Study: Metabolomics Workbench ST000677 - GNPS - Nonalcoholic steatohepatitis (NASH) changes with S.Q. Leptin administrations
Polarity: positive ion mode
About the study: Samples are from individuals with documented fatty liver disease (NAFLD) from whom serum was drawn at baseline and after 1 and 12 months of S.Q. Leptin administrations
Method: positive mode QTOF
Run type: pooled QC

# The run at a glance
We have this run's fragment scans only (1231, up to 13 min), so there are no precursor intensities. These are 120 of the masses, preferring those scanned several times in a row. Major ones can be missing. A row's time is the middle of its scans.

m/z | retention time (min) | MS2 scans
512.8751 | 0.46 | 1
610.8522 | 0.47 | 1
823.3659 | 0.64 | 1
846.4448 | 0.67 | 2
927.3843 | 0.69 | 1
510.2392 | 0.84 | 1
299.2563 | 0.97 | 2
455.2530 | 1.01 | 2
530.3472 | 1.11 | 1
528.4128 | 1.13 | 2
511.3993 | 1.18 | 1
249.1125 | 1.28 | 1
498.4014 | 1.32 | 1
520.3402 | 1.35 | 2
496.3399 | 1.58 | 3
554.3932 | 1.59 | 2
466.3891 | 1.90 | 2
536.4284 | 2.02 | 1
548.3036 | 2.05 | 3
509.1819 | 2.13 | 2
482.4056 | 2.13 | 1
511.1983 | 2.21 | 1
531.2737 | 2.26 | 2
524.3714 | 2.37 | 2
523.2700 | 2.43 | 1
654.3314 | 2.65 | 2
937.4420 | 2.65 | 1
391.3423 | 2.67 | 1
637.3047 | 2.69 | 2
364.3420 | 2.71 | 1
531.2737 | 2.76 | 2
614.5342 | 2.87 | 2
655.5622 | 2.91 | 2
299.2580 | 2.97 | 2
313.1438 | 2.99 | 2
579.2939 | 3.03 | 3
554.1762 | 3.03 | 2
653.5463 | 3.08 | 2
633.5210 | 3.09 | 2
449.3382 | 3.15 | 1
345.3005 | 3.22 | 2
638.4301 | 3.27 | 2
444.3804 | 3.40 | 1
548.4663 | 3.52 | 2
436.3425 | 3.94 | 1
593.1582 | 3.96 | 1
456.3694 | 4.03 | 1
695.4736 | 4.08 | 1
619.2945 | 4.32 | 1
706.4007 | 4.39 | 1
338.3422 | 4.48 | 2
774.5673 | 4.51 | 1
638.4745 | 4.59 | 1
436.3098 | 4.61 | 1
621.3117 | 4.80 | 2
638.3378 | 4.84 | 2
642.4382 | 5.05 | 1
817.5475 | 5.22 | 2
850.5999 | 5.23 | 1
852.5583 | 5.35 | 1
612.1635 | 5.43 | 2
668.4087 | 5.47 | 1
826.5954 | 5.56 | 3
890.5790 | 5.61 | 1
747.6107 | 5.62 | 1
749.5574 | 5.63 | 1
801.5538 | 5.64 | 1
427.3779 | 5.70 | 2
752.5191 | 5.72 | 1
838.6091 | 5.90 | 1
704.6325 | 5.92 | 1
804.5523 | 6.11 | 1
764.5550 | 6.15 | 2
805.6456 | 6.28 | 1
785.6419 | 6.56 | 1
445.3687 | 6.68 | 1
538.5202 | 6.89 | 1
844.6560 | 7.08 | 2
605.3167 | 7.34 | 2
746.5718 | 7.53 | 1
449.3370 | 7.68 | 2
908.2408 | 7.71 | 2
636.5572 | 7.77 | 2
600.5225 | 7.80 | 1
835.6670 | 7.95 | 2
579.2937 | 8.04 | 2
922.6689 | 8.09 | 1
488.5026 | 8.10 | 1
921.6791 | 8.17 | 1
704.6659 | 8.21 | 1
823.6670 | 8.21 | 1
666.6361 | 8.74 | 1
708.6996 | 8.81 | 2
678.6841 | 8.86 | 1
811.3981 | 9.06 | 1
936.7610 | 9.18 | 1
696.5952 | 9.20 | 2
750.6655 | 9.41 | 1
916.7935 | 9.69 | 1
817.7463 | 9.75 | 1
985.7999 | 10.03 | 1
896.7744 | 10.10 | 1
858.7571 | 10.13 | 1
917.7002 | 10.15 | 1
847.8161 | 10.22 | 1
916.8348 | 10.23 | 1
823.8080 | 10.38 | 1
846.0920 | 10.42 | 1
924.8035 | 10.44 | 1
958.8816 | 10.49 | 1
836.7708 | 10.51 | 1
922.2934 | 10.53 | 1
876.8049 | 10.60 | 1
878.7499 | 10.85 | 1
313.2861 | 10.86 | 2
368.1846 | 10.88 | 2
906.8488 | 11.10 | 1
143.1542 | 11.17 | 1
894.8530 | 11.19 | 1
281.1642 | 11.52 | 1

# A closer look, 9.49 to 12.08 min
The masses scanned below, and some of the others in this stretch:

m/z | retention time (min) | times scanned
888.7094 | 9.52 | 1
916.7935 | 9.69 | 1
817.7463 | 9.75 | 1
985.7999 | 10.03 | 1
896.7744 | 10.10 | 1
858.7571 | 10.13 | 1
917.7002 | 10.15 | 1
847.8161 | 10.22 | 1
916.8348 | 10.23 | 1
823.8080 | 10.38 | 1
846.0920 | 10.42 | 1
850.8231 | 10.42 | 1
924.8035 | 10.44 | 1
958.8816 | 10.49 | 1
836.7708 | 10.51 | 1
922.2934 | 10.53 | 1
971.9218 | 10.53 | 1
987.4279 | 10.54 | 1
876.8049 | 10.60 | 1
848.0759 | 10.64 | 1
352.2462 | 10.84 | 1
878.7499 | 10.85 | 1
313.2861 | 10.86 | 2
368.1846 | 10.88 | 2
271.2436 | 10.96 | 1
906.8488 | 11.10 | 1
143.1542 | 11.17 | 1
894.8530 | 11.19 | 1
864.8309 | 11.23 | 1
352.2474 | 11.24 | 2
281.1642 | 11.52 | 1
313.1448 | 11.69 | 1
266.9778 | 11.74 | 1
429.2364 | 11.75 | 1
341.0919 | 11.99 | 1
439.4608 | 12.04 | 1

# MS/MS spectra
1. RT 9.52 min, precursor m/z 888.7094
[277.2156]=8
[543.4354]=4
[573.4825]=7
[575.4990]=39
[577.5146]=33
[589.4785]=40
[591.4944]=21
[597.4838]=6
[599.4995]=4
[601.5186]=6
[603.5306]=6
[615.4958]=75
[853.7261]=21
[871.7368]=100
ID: The ion is C57H94NO6+. Confidence 0.98. Likely class: Glycerolipids.
Fragment ions:
- m/z 277.2156 C18H29O2+
- m/z 575.4990 C37H67O4+
- m/z 577.5146 C37H69O4+
- m/z 589.4785 C37H65O5+
- m/z 591.4944 C37H67O5+
- m/z 597.4838 C39H65O4+
- m/z 599.4995 C39H67O4+
- m/z 601.5186 C39H69O4+
- m/z 603.5306 C39H71O4+
- m/z 615.4958 C39H67O5+

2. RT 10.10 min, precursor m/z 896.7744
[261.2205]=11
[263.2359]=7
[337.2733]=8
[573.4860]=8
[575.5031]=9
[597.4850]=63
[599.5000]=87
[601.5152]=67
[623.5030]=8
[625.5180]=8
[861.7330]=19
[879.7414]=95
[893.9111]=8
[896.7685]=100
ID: [M+NH4]+ of TG 54:6, C57H98O6 (rule-based lipid annotation). Sum composition; the individual chains are not resolved.
Fragment ions:
- m/z 261.2205 C18H29O+
- m/z 263.2359 C18H31O+
- m/z 337.2733 C21H37O3+
- m/z 573.4860 C37H65O4+
- m/z 575.5031 C37H67O4+
- m/z 597.4850 C39H65O4+
- m/z 599.5000 C39H67O4+
- m/z 601.5152 C39H69O4+
- m/z 623.5030 C41H67O4+
- m/z 625.5180 C41H69O4+
- m/z 861.7330 C57H97O5+
- m/z 879.7414 C57H99O6+
- m/z 896.7685 precursor

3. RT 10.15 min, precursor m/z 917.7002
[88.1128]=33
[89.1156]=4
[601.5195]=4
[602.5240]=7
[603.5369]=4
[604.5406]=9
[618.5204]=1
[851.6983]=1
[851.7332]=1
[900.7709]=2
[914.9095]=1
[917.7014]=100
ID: Appears at about the same time as scan 2, and the two masses fit one molecule, C57H98O6, as [M+NH4]+ there and [M+K]+ here. That would make the ion C57H98KO6+.

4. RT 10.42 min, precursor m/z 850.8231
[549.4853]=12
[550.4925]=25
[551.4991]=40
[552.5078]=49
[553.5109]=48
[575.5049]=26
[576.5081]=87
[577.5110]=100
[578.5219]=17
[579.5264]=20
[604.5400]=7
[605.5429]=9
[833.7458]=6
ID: Tentative composition C54H108NO5+. The call may need more than this one scan.

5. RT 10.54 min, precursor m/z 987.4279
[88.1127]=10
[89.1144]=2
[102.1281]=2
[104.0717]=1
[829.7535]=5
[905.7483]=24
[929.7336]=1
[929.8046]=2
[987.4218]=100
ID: Low-mass fragments fit 102.1281 C6H16N+, 88.1127 C5H14N+. Formula: undetermined. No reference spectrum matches.

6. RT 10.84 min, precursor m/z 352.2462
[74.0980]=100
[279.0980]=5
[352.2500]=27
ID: Tentative composition C20H34NO4+. A better scan would help confirm this.

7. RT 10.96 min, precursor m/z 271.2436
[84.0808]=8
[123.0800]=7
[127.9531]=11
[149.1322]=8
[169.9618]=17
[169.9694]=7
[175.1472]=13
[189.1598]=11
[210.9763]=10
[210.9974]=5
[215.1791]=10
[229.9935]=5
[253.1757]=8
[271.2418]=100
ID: Neutral losses: C4H8 to 215.1791. Low-mass fragments fit 149.1322 C11H17+. Formula: undetermined. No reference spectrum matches.

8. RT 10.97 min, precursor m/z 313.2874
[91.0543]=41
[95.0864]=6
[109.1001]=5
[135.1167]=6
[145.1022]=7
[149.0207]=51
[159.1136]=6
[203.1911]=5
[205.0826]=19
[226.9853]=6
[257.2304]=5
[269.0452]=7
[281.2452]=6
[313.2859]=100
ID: Low-mass fragments fit 135.1167 C10H15+, 95.0864 C7H11+, 91.0543 C7H7+. Commonly read as 91.0543 (benzyl or tropylium), though other structures fit. Formula: undetermined. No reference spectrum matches.

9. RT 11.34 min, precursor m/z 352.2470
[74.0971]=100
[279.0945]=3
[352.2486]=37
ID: The ion is C20H34NO4+. Confidence 0.97.
Fragment ions:
- m/z 74.0971 C4H12N+
- m/z 352.2486 precursor

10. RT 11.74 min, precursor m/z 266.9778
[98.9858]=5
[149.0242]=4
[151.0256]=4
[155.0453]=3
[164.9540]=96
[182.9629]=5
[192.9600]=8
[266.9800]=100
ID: Likely inorganic or metal-containing ion. Confidence 0.80.

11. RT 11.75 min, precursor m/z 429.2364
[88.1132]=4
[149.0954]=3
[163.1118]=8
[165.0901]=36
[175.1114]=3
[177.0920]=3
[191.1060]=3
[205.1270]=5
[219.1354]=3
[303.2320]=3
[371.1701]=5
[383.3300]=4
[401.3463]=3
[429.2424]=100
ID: Low-mass fragments fit 88.1132 C5H14N+. Formula: undetermined. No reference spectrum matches.

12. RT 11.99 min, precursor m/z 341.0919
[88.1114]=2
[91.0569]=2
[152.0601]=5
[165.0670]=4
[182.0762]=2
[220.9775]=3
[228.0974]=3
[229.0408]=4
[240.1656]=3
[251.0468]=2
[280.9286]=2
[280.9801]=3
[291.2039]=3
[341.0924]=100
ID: Low-mass fragments fit 88.1114 C5H14N+. Formula: undetermined. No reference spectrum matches.

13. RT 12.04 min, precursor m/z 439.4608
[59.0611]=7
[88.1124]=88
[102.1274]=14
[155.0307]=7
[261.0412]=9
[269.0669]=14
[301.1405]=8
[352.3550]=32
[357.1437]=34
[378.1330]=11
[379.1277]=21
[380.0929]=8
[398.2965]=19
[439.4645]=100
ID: Low-mass fragments fit 102.1274 C6H16N+, 88.1124 C5H14N+, 59.0611 C2H7N2+. Formula: undetermined. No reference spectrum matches.

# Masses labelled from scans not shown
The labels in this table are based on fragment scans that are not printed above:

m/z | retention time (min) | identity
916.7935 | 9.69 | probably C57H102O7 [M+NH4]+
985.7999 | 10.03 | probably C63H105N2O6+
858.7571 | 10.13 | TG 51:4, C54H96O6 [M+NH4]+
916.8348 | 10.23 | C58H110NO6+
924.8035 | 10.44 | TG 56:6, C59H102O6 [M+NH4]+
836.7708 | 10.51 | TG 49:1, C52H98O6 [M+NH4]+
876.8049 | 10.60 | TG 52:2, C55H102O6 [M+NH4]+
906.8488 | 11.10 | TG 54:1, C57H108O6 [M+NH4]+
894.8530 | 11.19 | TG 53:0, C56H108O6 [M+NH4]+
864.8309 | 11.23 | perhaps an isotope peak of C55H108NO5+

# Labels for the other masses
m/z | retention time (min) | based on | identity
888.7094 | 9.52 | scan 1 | C57H94NO6+
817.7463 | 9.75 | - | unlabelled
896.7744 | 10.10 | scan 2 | TG 54:6, C57H98O6 [M+NH4]+
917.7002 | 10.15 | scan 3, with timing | probably [M+K]+ of the molecule that gives 896.7744 (TG 54:6)
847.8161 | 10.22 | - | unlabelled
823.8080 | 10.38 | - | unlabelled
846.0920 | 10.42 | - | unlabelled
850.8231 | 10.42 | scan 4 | tentatively C54H108NO5+
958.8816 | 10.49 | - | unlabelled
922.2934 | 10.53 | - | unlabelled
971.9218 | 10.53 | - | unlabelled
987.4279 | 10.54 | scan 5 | unlabelled
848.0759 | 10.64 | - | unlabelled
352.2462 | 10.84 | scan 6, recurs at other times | tentatively C20H34NO4+ (perhaps background, or a peak's tail)
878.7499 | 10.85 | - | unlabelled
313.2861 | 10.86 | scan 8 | unlabelled
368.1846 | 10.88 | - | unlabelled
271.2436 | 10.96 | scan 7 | unlabelled
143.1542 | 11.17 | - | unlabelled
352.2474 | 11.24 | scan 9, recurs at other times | C20H34NO4+ (perhaps background, or a peak's tail)
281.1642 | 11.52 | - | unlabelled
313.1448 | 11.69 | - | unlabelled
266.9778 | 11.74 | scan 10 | probably an inorganic or metal-containing ion
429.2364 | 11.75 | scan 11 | unlabelled
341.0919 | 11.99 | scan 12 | unlabelled
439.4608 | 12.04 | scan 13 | unlabelled

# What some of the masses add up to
- At 10.10 min, 2 masses probably come from one molecule, TG 54:6 (C57H98O6): 896.7744 [M+NH4]+ and 917.7002 [M+K]+.